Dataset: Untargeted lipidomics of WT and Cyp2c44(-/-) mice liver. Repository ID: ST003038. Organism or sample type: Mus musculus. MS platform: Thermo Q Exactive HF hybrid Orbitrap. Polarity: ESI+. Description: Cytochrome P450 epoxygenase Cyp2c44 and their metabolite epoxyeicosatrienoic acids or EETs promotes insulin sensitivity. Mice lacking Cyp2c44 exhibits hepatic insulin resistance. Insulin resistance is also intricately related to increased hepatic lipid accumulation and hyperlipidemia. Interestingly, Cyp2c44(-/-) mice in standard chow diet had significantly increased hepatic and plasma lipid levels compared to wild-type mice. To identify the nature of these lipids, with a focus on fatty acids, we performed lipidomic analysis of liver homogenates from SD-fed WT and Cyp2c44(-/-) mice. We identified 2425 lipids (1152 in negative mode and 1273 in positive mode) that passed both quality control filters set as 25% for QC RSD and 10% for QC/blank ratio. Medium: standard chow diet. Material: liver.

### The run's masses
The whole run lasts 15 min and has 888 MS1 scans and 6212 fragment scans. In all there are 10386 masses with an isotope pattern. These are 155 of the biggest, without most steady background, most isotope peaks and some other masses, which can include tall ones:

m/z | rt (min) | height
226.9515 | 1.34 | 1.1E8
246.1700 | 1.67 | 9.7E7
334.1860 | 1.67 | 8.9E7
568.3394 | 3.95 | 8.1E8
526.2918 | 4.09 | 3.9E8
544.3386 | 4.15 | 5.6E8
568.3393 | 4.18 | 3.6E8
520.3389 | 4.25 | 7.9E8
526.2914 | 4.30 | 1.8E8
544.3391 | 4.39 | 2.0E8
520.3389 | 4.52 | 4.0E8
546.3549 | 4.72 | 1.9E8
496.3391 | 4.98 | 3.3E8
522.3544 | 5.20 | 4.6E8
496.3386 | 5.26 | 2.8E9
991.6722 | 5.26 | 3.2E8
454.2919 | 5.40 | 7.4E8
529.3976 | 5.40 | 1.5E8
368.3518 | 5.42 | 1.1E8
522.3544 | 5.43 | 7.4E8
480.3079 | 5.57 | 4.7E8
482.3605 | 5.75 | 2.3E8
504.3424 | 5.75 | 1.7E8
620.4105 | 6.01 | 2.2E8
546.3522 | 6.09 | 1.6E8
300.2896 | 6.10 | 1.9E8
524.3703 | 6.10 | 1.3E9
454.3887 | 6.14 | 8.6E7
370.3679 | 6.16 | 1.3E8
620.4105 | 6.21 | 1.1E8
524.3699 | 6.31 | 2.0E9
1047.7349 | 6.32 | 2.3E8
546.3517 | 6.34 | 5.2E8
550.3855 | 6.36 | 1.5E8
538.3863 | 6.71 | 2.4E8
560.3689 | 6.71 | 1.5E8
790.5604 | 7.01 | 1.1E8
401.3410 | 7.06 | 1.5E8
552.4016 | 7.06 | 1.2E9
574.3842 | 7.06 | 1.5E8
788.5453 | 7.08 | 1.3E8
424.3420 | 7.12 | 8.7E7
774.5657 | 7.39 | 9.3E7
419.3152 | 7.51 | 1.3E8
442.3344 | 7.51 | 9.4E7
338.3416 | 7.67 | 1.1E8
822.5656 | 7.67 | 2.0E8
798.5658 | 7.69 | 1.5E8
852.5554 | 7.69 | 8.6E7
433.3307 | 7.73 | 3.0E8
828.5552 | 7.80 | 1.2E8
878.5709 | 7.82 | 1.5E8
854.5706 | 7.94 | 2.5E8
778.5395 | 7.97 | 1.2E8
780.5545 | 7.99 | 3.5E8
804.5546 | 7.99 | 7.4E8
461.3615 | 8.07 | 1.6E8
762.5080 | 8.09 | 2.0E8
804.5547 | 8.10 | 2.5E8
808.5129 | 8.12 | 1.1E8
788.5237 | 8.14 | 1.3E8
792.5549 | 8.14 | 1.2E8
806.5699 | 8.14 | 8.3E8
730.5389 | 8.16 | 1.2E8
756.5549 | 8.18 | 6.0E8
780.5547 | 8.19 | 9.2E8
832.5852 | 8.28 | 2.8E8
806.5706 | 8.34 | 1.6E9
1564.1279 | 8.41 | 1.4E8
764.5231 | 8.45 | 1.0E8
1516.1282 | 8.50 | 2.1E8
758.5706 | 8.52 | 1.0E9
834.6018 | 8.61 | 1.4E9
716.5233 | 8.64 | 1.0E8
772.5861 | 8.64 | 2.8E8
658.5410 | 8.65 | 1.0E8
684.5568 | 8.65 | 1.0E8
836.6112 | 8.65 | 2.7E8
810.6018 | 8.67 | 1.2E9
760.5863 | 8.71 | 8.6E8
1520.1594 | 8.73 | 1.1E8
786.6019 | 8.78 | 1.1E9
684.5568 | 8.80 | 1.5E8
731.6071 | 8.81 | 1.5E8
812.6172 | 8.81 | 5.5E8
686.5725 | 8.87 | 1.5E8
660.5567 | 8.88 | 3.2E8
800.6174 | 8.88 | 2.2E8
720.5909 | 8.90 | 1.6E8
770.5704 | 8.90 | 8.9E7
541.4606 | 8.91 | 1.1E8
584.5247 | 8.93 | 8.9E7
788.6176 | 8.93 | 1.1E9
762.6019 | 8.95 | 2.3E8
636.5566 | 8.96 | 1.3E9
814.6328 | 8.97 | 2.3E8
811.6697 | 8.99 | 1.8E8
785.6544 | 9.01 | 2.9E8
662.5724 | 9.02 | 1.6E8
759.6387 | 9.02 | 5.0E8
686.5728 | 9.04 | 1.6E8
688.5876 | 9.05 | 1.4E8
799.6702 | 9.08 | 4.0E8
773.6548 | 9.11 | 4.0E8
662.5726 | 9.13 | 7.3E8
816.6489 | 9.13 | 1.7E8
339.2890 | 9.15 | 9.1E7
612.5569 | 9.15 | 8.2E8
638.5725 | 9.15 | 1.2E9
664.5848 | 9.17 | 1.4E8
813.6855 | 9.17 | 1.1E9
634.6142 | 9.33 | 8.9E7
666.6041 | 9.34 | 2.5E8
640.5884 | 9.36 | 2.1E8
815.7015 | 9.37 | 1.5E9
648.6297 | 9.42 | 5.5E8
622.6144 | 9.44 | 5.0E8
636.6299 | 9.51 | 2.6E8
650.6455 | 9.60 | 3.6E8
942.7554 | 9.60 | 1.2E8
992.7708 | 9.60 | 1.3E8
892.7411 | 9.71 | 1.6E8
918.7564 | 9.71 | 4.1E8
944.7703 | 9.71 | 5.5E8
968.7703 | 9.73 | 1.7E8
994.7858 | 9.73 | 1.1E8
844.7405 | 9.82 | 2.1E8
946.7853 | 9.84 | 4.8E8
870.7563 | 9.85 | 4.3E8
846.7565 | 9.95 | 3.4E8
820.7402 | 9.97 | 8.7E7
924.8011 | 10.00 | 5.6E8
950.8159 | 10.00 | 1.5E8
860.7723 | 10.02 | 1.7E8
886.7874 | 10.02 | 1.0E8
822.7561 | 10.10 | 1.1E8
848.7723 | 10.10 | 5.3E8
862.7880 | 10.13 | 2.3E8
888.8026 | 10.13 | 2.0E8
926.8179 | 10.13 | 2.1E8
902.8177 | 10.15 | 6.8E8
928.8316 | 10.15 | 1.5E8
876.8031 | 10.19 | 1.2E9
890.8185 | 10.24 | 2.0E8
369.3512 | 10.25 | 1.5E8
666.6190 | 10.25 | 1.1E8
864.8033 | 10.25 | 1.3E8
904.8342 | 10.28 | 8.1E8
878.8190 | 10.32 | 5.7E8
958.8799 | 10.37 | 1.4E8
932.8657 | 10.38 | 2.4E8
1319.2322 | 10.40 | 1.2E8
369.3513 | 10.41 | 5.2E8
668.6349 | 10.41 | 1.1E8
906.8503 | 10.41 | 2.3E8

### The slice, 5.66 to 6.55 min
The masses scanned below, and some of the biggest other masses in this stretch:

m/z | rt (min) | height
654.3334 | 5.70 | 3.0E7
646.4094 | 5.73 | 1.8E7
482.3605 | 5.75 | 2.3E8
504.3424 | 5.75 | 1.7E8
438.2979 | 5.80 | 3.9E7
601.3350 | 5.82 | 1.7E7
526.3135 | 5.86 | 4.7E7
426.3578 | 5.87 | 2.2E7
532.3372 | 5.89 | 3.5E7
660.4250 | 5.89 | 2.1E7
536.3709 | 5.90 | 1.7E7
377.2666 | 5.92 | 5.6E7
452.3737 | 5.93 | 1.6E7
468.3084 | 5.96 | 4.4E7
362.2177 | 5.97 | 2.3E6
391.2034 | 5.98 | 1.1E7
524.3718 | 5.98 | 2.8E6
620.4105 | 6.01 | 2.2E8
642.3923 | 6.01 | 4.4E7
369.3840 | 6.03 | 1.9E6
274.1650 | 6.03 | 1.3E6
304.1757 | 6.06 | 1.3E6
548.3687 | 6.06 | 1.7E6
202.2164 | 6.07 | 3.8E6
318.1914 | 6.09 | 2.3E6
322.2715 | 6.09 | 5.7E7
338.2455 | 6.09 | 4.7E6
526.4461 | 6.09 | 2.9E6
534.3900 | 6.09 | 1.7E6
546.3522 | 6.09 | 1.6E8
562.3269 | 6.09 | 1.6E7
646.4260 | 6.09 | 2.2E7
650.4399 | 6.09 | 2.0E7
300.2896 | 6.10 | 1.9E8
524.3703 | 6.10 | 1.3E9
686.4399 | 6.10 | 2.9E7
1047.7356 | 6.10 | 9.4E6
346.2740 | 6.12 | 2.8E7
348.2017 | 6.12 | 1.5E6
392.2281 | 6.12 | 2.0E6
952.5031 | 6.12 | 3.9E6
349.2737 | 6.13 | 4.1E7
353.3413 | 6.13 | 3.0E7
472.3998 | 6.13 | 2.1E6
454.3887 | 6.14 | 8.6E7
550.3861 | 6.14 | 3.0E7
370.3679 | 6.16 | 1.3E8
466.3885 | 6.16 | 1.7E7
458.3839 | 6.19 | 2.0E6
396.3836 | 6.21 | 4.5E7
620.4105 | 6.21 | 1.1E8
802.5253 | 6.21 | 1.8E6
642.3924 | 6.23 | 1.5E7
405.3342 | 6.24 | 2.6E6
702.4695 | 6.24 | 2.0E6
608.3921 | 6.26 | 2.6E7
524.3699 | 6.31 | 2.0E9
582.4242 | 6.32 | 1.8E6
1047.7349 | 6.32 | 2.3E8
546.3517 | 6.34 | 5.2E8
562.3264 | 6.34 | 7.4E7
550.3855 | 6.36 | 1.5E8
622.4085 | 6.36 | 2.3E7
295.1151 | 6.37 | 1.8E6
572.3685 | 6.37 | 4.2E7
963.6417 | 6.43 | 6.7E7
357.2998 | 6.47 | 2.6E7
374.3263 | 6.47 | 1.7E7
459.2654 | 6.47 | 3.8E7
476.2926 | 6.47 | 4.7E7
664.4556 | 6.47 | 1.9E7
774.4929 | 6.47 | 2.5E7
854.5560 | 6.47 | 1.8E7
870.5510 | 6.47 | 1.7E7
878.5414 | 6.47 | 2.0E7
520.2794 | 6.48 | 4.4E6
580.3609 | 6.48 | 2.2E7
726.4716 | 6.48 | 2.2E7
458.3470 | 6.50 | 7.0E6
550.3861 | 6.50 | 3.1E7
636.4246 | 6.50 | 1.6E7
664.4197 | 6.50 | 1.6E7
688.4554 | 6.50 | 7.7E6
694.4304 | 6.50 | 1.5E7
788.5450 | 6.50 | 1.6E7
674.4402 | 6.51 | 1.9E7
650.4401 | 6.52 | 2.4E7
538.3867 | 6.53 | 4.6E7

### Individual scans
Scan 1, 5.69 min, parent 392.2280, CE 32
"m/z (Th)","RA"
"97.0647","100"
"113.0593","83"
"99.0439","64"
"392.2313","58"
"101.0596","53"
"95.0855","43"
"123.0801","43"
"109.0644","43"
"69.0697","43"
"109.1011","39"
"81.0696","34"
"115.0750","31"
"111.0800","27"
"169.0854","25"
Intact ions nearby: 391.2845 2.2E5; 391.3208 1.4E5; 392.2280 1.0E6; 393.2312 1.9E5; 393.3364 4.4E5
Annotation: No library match. Tentative formulas, best first: C18H34NO8+, score 0.78; C22H34NO3S+, score 0.13. Under C18H34NO8+: assigned product ions: 169.0854 C9H13O3+, 115.0750 C6H11O2+, 113.0593 C6H9O2+, 111.0800 C7H11O+, 109.1011 C8H13+, 109.0644 C7H9O+, 101.0596 C5H9O2+, 99.0439 C5H7O2+, 97.0647 C6H9O+, 95.0855 C7H11+, 81.0696 C6H9+, 69.0697 C5H9+.

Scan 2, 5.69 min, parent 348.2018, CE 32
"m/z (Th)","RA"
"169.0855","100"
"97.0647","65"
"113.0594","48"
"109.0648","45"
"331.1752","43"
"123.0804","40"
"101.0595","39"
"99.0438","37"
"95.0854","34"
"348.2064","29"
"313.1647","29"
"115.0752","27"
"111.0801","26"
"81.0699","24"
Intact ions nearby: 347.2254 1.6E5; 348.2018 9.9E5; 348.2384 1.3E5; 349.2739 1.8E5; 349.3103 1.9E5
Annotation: Ion C16H30NO7+, likely [M+NH4]+ of C16H26O7; structure open. Confidence 0.94.
Fragment ions: 331.1752 = C16H27O7+ loss of NH3; 313.1647 = C16H25O6+ loss of H2O + NH3; 169.0855 = C9H13O3+; 115.0752 = C6H11O2+; 113.0594 = C6H9O2+; 111.0801 = C7H11O+; 109.0648 = C7H9O+; 101.0595 = C5H9O2+; 99.0438 = C5H7O2+; 97.0647 = C6H9O+; 95.0854 = C7H11+; 81.0699 = C6H9+

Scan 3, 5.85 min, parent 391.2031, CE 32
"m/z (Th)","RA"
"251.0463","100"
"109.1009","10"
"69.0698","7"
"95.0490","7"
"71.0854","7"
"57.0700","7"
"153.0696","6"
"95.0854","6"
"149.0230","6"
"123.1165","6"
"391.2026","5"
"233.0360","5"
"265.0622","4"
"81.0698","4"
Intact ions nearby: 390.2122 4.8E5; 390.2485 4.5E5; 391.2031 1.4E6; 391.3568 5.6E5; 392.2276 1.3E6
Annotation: Tentative: Isodecyl diphenyl phosphate (C22H31O4P, [M+H]+), CC(C)CCCCCCCOP(=O)(Oc1ccccc1)Oc1ccccc1, or a close isomer.
Fragment ions: 391.2026 = precursor; 251.0463 = C12H12O4P+; 233.0360 = C12H10O3P+; 153.0696 = C12H9+; 95.0490 = C6H7O+; 71.0854 = C5H11+; 57.0700 = C4H9+

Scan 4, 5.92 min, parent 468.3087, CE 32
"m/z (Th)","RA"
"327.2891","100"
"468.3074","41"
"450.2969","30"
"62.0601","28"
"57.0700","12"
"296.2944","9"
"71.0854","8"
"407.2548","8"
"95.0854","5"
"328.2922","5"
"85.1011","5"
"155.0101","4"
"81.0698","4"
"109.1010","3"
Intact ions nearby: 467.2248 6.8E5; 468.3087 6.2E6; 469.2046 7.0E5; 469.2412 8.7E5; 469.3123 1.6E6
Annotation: Level 3: LPE 17:0 | C22H46NO7P | [M+H]+.
Fragment ions: 468.3074 = precursor; 450.2969 = C22H45NO6P+ loss of H2O; 407.2548 = C20H40O6P+ loss of C2H7NO; 327.2891 = C20H39O3+; 296.2944 = C19H38NO+; 95.0854 = C7H11+; 85.1011 = C6H13+; 71.0854 = C5H11+; 62.0601 = C2H8NO+; 57.0700 = C4H9+

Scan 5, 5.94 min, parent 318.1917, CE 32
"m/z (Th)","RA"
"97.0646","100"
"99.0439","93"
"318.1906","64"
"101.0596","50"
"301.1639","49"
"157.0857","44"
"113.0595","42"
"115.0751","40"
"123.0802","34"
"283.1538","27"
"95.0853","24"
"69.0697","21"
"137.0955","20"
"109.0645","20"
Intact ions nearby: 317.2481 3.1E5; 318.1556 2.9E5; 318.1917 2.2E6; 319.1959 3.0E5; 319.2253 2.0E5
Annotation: Composition C15H28NO6+; not identified further. Confidence 0.98.
Fragment ions: 318.1906 = precursor; 301.1639 = C15H25O6+ loss of NH3; 283.1538 = C15H23O5+ loss of H2O + NH3; 157.0857 = C8H13O3+; 137.0955 = C9H13O+; 115.0751 = C6H11O2+; 113.0595 = C6H9O2+; 109.0645 = C7H9O+; 101.0596 = C5H9O2+; 99.0439 = C5H7O2+; 97.0646 = C6H9O+; 95.0853 = C7H11+; 69.0697 = C5H9+

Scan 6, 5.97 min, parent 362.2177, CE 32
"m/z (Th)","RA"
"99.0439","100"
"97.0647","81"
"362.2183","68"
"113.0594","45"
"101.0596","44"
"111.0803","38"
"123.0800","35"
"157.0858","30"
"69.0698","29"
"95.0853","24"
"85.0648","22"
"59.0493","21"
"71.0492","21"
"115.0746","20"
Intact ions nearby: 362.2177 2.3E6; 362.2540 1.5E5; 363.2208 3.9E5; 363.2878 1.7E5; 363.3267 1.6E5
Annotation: Tentative composition C17H32NO7+. Confidence 0.55.
Fragment ions: 362.2183 = precursor; 157.0858 = C8H13O3+; 115.0746 = C6H11O2+; 113.0594 = C6H9O2+; 111.0803 = C7H11O+; 101.0596 = C5H9O2+; 99.0439 = C5H7O2+; 97.0647 = C6H9O+; 95.0853 = C7H11+; 85.0648 = C5H9O+; 71.0492 = C4H7O+; 69.0698 = C5H9+; 59.0493 = C3H7O+
Possible structures for C17H28O7 [M+NH4]+ (probability): Monic acid A, CC(=CC(=O)O)CC1OCC(CC2OC2C(C)C(C)O)C(O)C1O 14%; not listed 86%

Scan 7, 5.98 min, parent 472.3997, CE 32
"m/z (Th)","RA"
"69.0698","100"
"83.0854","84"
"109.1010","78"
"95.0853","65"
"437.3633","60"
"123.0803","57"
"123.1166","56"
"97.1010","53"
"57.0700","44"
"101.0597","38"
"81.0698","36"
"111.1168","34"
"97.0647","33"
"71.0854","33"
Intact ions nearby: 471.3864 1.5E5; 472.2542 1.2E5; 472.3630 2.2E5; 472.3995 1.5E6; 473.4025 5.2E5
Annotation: Tentative composition C27H54NO5+. This ion alone may not settle the call. Confidence 0.82.
Fragment ions: 437.3633 = C27H49O4+ loss of H2O + NH3; 111.1168 = C8H15+; 109.1010 = C8H13+; 101.0597 = C5H9O2+; 97.1010 = C7H13+; 97.0647 = C6H9O+; 95.0853 = C7H11+; 83.0854 = C6H11+; 81.0698 = C6H9+; 71.0854 = C5H11+; 69.0698 = C5H9+; 57.0700 = C4H9+

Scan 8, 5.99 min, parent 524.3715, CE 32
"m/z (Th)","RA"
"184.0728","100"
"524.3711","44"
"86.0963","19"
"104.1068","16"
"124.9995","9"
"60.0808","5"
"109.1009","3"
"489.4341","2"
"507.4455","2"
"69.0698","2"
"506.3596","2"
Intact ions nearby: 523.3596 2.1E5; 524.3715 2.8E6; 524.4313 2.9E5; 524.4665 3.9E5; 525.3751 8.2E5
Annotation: Fragments are those of a lysophosphatidylcholine. Mass fits LPC 18:0, C26H54NO7P, as [M+H]+.
Fragment ions: 524.3711 = precursor; 184.0728 = C5H15NO4P+; 124.9995 = C2H6O4P+; 104.1068 = C5H14NO+; 86.0963 = C5H12N+; 60.0808 = C3H10N+

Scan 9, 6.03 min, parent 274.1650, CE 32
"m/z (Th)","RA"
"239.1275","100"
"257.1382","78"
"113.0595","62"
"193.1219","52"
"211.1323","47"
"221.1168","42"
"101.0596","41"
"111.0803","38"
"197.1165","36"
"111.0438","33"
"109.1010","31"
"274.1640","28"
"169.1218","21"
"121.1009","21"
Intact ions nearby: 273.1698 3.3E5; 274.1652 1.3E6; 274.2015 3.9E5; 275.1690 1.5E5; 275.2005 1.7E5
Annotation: Composition C13H24NO5+; not identified further. Confidence 1.00.
Fragment ions: 274.1640 = precursor; 257.1382 = C13H21O5+ loss of NH3; 239.1275 = C13H19O4+ loss of H2O + NH3; 221.1168 = C13H17O3+ loss of 2 H2O + NH3; 211.1323 = C12H19O3+ loss of CH5NO2; 197.1165 = C11H17O3+ loss of C2H7NO2; 193.1219 = C12H17O2+; 169.1218 = C10H17O2+; 113.0595 = C6H9O2+; 111.0803 = C7H11O+; 111.0438 = C6H7O2+; 109.1010 = C8H13+; 101.0596 = C5H9O2+

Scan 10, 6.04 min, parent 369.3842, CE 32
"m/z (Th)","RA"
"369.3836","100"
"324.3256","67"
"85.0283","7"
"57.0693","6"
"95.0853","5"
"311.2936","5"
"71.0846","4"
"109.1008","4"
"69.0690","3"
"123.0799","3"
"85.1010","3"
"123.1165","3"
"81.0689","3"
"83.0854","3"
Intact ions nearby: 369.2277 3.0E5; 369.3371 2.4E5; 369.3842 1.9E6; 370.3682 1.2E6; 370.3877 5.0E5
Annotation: Tentatively Stearamidopropyl dimethylamine, CCCCCCCCCCCCCCCCCC(=O)NCCCN(C)C or a related isomer (C23H48N2O, [M+H]+). Confidence 0.69.
Fragment ions: 369.3836 = precursor; 324.3256 = C21H42NO+ loss of C2H7N; 109.1008 = C8H13+; 95.0853 = C7H11+; 85.1010 = C6H13+; 81.0689 = C6H9+; 71.0846 = C5H11+; 69.0690 = C5H9+; 57.0693 = C4H9+

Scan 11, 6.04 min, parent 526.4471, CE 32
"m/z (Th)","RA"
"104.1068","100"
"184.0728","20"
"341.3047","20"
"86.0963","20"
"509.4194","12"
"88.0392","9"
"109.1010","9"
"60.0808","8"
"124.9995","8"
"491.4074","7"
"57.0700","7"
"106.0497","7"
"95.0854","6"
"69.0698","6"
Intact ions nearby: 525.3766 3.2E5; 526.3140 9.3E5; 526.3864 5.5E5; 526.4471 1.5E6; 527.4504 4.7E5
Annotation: Tentative composition C31H60NO5+. Confidence 0.68. The spectrum may be mixed.
Fragment ions: 509.4194 = C31H57O5+ loss of NH3; 491.4074 = C31H55O4+ loss of H2O + NH3; 341.3047 = C21H41O3+; 109.1010 = C8H13+; 95.0854 = C7H11+; 69.0698 = C5H9+; 57.0700 = C4H9+

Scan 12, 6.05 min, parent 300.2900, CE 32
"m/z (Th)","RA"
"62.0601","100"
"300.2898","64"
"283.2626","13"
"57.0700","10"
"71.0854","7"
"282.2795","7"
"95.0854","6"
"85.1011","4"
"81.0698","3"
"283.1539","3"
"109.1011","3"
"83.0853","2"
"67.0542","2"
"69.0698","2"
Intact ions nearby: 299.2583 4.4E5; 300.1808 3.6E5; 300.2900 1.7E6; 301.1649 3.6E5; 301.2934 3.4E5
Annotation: Neutral formula C18H37NO2 ([M+H]+); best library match Palmitoylethanolamide, SMILES CCCCCCCCCCCCCCCC(=O)NCCO. The spectrum does not place double bonds or branches. Compound class: Organic acids and derivatives / Carboximidic acids and derivatives.
Fragment ions: 300.2898 = precursor; 283.2626 = C18H35O2+ loss of NH3; 282.2795 = C18H36NO+ loss of H2O; 109.1011 = C8H13+; 95.0854 = C7H11+; 85.1011 = C6H13+; 83.0853 = C6H11+; 81.0698 = C6H9+; 71.0854 = C5H11+; 69.0698 = C5H9+; 67.0542 = C5H7+; 62.0601 = C2H8NO+; 57.0700 = C4H9+

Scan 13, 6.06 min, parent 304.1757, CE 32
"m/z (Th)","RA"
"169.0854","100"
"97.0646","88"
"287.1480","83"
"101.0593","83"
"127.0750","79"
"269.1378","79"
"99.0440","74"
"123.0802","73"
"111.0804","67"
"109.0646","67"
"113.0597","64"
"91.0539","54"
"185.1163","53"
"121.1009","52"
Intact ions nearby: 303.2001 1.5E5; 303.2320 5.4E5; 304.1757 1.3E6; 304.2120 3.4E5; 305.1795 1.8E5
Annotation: Ion C14H26NO6+, likely [M+NH4]+ of C14H22O6; structure open. Confidence 0.96.
Fragment ions: 287.1480 = C14H23O6+ loss of NH3; 269.1378 = C14H21O5+ loss of H2O + NH3; 185.1163 = C10H17O3+; 169.0854 = C9H13O3+; 127.0750 = C7H11O2+; 113.0597 = C6H9O2+; 111.0804 = C7H11O+; 109.0646 = C7H9O+; 101.0593 = C5H9O2+; 99.0440 = C5H7O2+; 97.0646 = C6H9O+; 91.0539 = C7H7+

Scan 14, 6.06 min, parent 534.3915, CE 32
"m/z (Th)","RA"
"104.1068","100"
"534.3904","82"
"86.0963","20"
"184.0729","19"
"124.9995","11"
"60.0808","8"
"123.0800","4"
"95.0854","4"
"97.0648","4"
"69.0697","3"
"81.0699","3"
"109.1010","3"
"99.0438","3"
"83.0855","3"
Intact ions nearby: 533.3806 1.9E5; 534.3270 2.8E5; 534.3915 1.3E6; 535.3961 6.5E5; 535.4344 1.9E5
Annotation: Likely the lipid LPC O-20:2 (C28H56NO6P, [M+H]+). Confidence 0.82.
Fragment ions: 534.3904 = precursor; 184.0729 = C5H15NO4P+; 124.9995 = C2H6O4P+; 104.1068 = C5H14NO+; 95.0854 = C7H11+; 86.0963 = C5H12N+; 60.0808 = C3H10N+

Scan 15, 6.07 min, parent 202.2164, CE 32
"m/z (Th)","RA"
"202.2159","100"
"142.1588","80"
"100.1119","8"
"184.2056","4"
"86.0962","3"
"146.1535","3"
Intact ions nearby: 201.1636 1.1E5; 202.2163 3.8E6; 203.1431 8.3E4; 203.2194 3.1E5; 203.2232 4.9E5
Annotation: Ion C12H28NO+, likely [M+H]+ of C12H27NO; structure open. Confidence 0.97. Class: Organonitrogen compounds.
Fragment ions: 202.2159 = precursor; 184.2056 = C12H26N+ loss of H2O; 142.1588 = C9H20N+ loss of C3H8O; 100.1119 = C6H14N+
Possible structures for C12H27NO [M+H]+ (probability): 4-(dibutylamino)butan-2-ol, CCCCN(CCCC)CCC(C)O (in silico) 16%; not listed 84%

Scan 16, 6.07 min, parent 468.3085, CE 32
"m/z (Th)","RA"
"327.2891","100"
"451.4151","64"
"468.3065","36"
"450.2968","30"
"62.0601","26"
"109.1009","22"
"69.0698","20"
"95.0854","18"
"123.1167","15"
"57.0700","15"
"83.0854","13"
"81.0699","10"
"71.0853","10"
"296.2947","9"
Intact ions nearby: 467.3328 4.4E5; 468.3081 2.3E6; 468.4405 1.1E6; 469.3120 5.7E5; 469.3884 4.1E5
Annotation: Fragments are those of a lysophosphatidylethanolamine. Mass fits LPE 17:0, C22H46NO7P, as [M+H]+.
Fragment ions: 468.3065 = precursor; 450.2968 = C22H45NO6P+ loss of H2O; 327.2891 = C20H39O3+; 296.2947 = C19H38NO+; 109.1009 = C8H13+; 95.0854 = C7H11+; 83.0854 = C6H11+; 81.0699 = C6H9+; 71.0853 = C5H11+; 69.0698 = C5H9+; 62.0601 = C2H8NO+; 57.0700 = C4H9+

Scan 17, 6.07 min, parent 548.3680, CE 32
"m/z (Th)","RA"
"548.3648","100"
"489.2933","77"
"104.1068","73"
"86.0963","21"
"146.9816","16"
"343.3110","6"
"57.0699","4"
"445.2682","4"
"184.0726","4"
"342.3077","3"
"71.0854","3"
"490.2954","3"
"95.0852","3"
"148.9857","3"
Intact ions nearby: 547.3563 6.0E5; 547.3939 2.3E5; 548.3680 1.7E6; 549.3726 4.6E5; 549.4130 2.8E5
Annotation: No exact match. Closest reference: LPC 18:1 ([M+Na]+ 544.3374), shifted by +4.0313 (+H4). (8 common, 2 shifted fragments) Likely C26H56NO7P, observed as [M+Na]+. Suggests four more hydrogens. The formula is firmer than the structure.
Fragment ions: 548.3648 = precursor; 489.2933 = C23H47NaO7P+ loss of C3H9N; 445.2682 = C21H43NaO6P+; 146.9816 = C2H5NaO4P+; 104.1068 = C5H14NO+; 95.0852 = C7H11+; 86.0963 = C5H12N+

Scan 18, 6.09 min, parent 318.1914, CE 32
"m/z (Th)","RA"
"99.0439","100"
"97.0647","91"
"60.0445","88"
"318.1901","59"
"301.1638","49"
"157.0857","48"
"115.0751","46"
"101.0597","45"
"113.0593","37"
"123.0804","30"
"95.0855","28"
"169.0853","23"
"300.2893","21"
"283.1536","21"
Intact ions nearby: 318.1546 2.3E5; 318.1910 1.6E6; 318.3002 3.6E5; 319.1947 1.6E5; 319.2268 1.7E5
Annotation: Composition C15H28NO6+; not identified further. Confidence 0.98.
Fragment ions: 318.1901 = precursor; 301.1638 = C15H25O6+ loss of NH3; 283.1536 = C15H23O5+ loss of H2O + NH3; 169.0853 = C9H13O3+; 157.0857 = C8H13O3+; 115.0751 = C6H11O2+; 113.0593 = C6H9O2+; 101.0597 = C5H9O2+; 99.0439 = C5H7O2+; 97.0647 = C6H9O+; 95.0855 = C7H11+

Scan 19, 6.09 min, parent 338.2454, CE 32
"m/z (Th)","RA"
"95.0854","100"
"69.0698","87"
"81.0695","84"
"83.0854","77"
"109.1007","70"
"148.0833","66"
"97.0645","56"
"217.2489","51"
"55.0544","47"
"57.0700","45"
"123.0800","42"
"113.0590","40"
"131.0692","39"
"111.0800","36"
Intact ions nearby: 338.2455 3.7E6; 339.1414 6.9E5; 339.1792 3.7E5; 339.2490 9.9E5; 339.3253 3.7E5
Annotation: Elutes with scan 12, and the two masses fit one molecule, C18H37NO2, as [M+H]+ there and [M+K]+ here. From this scan alone: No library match. No confident formula. Small ions: 109.1007 C8H13+, 95.0854 C7H11+, 83.0854 C6H11+, 81.0695 C6H9+, 69.0698 C5H9+, 57.0700 C4H9+, 55.0544 C4H7+.

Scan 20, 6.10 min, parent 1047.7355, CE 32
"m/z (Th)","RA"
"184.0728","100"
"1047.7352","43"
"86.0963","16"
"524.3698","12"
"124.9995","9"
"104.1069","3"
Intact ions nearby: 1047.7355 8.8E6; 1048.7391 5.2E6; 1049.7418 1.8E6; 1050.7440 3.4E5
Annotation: Composition C52H109N2O14P2+; not identified further. Confidence 0.95. Class: Glycerophospholipids.
Fragment ions: 1047.7352 = precursor; 184.0728 = C5H15NO4P+; 124.9995 = C2H6O4P+; 86.0963 = C5H12N+

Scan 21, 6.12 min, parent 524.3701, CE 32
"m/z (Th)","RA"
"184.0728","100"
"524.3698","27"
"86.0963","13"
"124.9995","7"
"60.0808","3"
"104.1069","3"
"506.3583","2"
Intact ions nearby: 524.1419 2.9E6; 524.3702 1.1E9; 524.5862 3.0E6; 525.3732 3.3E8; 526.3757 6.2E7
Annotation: Level 3: LPC 18:0 | C26H54NO7P | [M+H]+.
Fragment ions: 524.3698 = precursor; 184.0728 = C5H15NO4P+; 124.9995 = C2H6O4P+; 86.0963 = C5H12N+

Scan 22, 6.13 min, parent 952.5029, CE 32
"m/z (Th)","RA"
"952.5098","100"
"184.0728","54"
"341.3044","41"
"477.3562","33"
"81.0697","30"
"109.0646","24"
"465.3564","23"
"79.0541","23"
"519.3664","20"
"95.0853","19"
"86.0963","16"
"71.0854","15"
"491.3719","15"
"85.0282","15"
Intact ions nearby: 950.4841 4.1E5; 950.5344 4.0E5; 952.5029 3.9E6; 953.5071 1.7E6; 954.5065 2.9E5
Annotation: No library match. No confident formula. Small ions: 95.0853 C7H11+, 86.0963 C5H12N+, 85.0282 C4H5O2+, 81.0697 C6H9+, 79.0541 C6H7+, 71.0854 C5H11+.

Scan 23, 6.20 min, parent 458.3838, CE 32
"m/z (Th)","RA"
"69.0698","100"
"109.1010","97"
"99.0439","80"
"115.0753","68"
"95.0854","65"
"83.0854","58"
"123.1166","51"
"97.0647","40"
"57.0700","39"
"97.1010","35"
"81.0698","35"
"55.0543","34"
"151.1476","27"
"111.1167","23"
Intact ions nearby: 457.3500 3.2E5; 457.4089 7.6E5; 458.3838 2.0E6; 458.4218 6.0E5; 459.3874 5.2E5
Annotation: Ion C26H52NO5+, likely [M+NH4]+ of C26H48O5; structure open. Confidence 0.80.
Fragment ions: 151.1476 = C11H19+; 115.0753 = C6H11O2+; 111.1167 = C8H15+; 109.1010 = C8H13+; 99.0439 = C5H7O2+; 97.1010 = C7H13+; 97.0647 = C6H9O+; 95.0854 = C7H11+; 83.0854 = C6H11+; 81.0698 = C6H9+; 69.0698 = C5H9+; 57.0700 = C4H9+; 55.0543 = C4H7+

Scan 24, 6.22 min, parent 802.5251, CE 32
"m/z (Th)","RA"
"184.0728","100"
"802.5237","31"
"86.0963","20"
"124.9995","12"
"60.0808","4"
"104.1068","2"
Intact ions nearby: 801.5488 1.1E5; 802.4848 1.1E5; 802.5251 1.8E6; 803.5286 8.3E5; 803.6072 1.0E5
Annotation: Tentative composition C42H77NO11P+. Confidence 0.79.
Fragment ions: 802.5237 = precursor; 184.0728 = C5H15NO4P+; 124.9995 = C2H6O4P+; 86.0963 = C5H12N+; 60.0808 = C3H10N+

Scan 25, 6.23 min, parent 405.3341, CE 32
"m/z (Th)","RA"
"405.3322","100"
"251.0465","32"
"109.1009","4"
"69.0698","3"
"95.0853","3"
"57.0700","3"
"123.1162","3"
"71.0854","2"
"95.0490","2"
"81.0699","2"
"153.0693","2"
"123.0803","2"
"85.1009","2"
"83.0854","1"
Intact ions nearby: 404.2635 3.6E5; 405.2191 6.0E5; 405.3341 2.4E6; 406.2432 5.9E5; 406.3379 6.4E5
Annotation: Composition C24H46NaO3+; not identified further. This ion alone may not settle the call.

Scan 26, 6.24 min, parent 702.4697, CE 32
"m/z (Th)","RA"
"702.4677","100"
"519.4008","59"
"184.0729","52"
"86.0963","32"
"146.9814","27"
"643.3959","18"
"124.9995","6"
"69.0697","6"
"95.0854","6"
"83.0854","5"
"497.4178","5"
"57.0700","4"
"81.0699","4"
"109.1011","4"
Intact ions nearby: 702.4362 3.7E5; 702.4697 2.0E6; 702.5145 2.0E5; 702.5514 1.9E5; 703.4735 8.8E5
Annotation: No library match. Tentative formulas, best first: C35H70NNaO9P+, score 0.20. Losses from the precursor: C3H9N to 643.3959. Small ions: 109.1011 C8H13+, 95.0854 C7H11+, 86.0963 C5H12N+, 83.0854 C6H11+, 81.0699 C6H9+, 69.0697 C5H9+, 57.0700 C4H9+.

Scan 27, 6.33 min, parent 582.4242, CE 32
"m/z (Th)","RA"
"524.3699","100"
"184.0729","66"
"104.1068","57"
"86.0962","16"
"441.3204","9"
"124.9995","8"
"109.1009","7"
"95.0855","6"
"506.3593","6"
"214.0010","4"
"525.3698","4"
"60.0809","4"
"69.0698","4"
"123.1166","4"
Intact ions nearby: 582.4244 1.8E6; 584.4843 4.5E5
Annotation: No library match. No confident formula. Small ions: 109.1009 C8H13+, 104.1068 C5H14NO+, 95.0855 C7H11+, 86.0962 C5H12N+. Commonly read as 104.1068 (choline), though other structures fit.

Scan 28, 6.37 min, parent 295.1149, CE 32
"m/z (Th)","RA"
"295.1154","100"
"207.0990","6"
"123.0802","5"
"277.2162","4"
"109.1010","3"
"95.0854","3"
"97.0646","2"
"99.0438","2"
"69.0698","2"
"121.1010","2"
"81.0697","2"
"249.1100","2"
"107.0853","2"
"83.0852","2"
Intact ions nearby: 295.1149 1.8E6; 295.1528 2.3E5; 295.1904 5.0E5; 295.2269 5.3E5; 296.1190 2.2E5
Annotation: Tentative composition C13H20NaO6+. Confidence 0.76.
Fragment ions: 295.1154 = precursor; 249.1100 = C12H18NaO4+ loss of CH2O2; 207.0990 = C10H16NaO3+ loss of C3H4O3; 109.1010 = C8H13+; 107.0853 = C8H11+; 99.0438 = C5H7O2+; 97.0646 = C6H9O+; 95.0854 = C7H11+; 83.0852 = C6H11+; 81.0697 = C6H9+; 69.0698 = C5H9+

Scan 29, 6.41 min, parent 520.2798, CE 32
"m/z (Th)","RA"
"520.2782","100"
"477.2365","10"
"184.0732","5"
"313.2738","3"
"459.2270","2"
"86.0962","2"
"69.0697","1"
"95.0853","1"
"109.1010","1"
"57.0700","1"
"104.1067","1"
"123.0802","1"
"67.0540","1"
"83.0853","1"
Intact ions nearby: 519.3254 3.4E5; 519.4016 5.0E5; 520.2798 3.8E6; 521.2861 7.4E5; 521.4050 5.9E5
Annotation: Ion C23H48KNO7P+, likely [M+K]+ of C23H48NO7P; structure open. This ion alone may not settle the call. Confidence 0.83.
Fragment ions: 520.2782 = precursor; 477.2365 = C21H43KO7P+ loss of C2H5N; 459.2270 = C21H41KO6P+ loss of C2H7NO; 313.2738 = C19H37O3+; 109.1010 = C8H13+; 104.1067 = C5H14NO+; 95.0853 = C7H11+; 86.0962 = C5H12N+; 83.0853 = C6H11+; 69.0697 = C5H9+; 67.0540 = C5H7+; 57.0700 = C4H9+

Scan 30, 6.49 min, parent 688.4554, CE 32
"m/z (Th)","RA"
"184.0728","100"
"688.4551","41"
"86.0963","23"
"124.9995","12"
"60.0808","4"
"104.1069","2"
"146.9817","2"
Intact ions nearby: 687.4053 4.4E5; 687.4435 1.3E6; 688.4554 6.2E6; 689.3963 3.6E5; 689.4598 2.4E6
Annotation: Tentative composition C36H67NO9P+. Confidence 0.88. Class: Glycerophospholipids.
Fragment ions: 688.4551 = precursor; 184.0728 = C5H15NO4P+; 124.9995 = C2H6O4P+; 86.0963 = C5H12N+; 60.0808 = C3H10N+

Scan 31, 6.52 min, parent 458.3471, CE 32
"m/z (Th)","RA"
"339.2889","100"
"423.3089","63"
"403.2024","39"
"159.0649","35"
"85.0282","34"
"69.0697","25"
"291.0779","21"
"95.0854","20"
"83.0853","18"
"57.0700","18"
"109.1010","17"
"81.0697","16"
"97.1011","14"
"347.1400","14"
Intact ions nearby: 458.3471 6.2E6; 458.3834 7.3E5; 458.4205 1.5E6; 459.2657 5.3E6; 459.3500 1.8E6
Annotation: Tentative composition C25H48NO6+.
Fragment ions: 423.3089 = C25H43O5+ loss of H2O + NH3; 339.2889 = C21H39O3+; 159.0649 = C7H11O4+; 109.1010 = C8H13+; 97.1011 = C7H13+; 95.0854 = C7H11+; 85.0282 = C4H5O2+; 83.0853 = C6H11+; 81.0697 = C6H9+; 69.0697 = C5H9+; 57.0700 = C4H9+

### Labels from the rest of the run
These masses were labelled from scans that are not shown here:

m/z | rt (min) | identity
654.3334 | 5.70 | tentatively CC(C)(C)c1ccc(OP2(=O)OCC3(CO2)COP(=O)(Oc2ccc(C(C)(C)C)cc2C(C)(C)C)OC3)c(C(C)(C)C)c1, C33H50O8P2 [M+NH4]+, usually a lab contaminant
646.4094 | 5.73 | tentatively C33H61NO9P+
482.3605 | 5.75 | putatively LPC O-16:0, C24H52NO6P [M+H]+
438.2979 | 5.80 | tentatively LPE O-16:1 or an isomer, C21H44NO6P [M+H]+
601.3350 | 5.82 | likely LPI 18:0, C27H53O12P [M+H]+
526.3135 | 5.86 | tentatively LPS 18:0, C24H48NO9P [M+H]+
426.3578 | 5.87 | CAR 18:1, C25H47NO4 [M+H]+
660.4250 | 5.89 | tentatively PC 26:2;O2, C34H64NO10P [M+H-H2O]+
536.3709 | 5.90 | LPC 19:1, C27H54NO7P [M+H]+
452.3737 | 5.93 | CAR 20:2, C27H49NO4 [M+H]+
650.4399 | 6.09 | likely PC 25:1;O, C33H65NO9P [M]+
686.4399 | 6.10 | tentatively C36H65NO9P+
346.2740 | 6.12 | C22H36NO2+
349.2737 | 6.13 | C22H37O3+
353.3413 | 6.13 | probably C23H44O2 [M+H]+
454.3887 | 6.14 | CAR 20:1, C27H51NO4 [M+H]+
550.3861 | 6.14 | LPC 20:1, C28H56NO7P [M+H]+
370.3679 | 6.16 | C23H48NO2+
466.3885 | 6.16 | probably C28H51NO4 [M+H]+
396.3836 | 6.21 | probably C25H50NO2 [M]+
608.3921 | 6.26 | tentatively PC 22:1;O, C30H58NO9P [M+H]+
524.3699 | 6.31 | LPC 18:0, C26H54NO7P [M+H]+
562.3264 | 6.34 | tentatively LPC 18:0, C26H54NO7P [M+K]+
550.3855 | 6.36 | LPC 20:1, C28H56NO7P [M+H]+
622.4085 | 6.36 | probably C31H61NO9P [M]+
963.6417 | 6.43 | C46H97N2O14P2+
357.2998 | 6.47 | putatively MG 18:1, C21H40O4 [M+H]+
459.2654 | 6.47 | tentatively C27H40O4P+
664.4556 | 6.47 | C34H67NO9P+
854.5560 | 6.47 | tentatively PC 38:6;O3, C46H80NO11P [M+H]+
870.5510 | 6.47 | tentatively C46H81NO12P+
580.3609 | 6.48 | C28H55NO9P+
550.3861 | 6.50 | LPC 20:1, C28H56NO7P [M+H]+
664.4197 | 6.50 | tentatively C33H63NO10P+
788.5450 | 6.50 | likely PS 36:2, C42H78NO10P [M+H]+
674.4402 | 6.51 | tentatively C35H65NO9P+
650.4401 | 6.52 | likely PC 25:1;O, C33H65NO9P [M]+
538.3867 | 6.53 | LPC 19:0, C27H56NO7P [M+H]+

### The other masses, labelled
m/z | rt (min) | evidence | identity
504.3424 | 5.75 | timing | probably [M+Na]+ of the molecule that gives 482.3605 (putatively LPC O-16:0)
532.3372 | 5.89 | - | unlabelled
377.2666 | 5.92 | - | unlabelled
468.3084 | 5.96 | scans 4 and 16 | LPE 17:0, C22H46NO7P [M+H]+
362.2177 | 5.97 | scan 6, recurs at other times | tentatively C17H32NO7+ (perhaps background, or a peak's tail)
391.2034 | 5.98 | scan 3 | tentatively Isodecyl diphenyl phosphate or an isomer, C22H31O4P [M+H]+, usually a lab contaminant
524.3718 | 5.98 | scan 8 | LPC 18:0, C26H54NO7P [M+H]+
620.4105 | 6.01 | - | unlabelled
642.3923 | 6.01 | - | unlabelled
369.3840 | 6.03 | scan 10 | tentatively Stearamidopropyl dimethylamine or an isomer, C23H48N2O [M+H]+, usually a lab contaminant
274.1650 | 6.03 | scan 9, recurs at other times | C13H24NO5+ (perhaps background, or a peak's tail)
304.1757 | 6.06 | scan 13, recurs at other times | probably C14H22O6 [M+NH4]+ (perhaps background, or a peak's tail)
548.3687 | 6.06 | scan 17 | probably C26H56NO7P [M+Na]+
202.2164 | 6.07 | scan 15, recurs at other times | probably C12H27NO [M+H]+ (perhaps background, or a peak's tail)
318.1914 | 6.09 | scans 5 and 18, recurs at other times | C15H28NO6+ (perhaps background, or a peak's tail)
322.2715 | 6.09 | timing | probably [M+Na]+ of the molecule that gives 300.2896 (putatively Palmitoylethanolamide or an isomer)
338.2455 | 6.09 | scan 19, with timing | probably [M+K]+ of the molecule that gives 300.2896 (putatively Palmitoylethanolamide or an isomer)
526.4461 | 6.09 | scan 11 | tentatively C31H60NO5+ (the spectrum may be mixed)
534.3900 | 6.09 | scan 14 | likely LPC O-20:2, C28H56NO6P [M+H]+
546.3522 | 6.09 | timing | probably [M+Na]+ of the molecule that gives 524.3703 (LPC 18:0)
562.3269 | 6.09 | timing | probably [M+K]+ of the molecule that gives 524.3703 (LPC 18:0)
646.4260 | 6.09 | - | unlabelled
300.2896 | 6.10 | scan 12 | putatively Palmitoylethanolamide or an isomer, C18H37NO2 [M+H]+
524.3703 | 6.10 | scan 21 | LPC 18:0, C26H54NO7P [M+H]+
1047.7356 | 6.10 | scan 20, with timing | probably [2M+H]+ of the molecule that gives 524.3703 (LPC 18:0)
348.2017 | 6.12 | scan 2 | probably C16H26O7 [M+NH4]+
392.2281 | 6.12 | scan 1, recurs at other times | unlabelled (perhaps background, or a peak's tail)
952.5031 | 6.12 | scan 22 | unlabelled
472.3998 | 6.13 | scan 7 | tentatively C27H54NO5+
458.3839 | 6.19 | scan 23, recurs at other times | probably C26H48O5 [M+NH4]+ (perhaps background, or a peak's tail)
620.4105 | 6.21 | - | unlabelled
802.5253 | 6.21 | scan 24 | tentatively C42H77NO11P+
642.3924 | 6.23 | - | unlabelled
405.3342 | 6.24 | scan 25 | probably C24H46NaO3+
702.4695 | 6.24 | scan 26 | unlabelled
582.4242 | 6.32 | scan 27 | unlabelled
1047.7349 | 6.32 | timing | probably [2M+H]+ of the molecule that gives 524.3699 (LPC 18:0)
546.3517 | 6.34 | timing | probably [M+Na]+ of the molecule that gives 562.3264 (tentatively LPC 18:0)
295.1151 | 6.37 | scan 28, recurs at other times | tentatively C13H20NaO6+ (perhaps background, or a peak's tail)
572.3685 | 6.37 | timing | probably [M+Na]+ of the molecule that gives 550.3855 (LPC 20:1)
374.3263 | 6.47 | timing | probably [M+NH4]+ of the molecule that gives 357.2998 (putatively MG 18:1)
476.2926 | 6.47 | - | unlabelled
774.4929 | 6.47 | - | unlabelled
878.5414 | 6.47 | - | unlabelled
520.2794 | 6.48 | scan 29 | probably C23H48NO7P [M+K]+
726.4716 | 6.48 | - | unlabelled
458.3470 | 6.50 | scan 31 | tentatively C25H48NO6+
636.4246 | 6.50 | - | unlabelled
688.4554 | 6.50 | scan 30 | tentatively C36H67NO9P+
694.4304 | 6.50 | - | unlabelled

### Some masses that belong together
- At 5.75 min, 2 masses probably come from one molecule, putatively LPC O-16:0 (C24H52NO6P): 482.3605 [M+H]+ and 504.3424 [M+Na]+.
- At 6.10 min, 4 masses probably come from one molecule, LPC 18:0 (C26H54NO7P): 524.3703 [M+H]+, 546.3522 [M+Na]+, 562.3269 [M+K]+ and 1047.7356 [2M+H]+.
- At 6.10 min, 3 masses probably come from one molecule, putatively Palmitoylethanolamide or an isomer (C18H37NO2): 300.2896 [M+H]+, 322.2715 [M+Na]+ and 338.2455 [M+K]+.
- At 6.31 min, 2 masses probably come from one molecule, LPC 18:0 (C26H54NO7P): 524.3699 [M+H]+ and 1047.7349 [2M+H]+.
- At 6.34 min, 2 masses probably come from one molecule, tentatively LPC 18:0 (C26H54NO7P): 562.3264 [M+K]+ and 546.3517 [M+Na]+.
- At 6.36 min, 2 masses probably come from one molecule, LPC 20:1 (C28H56NO7P): 550.3855 [M+H]+ and 572.3685 [M+Na]+.
- At 6.47 min, 2 masses probably come from one molecule, putatively MG 18:1 (C21H40O4): 357.2998 [M+H]+ and 374.3263 [M+NH4]+.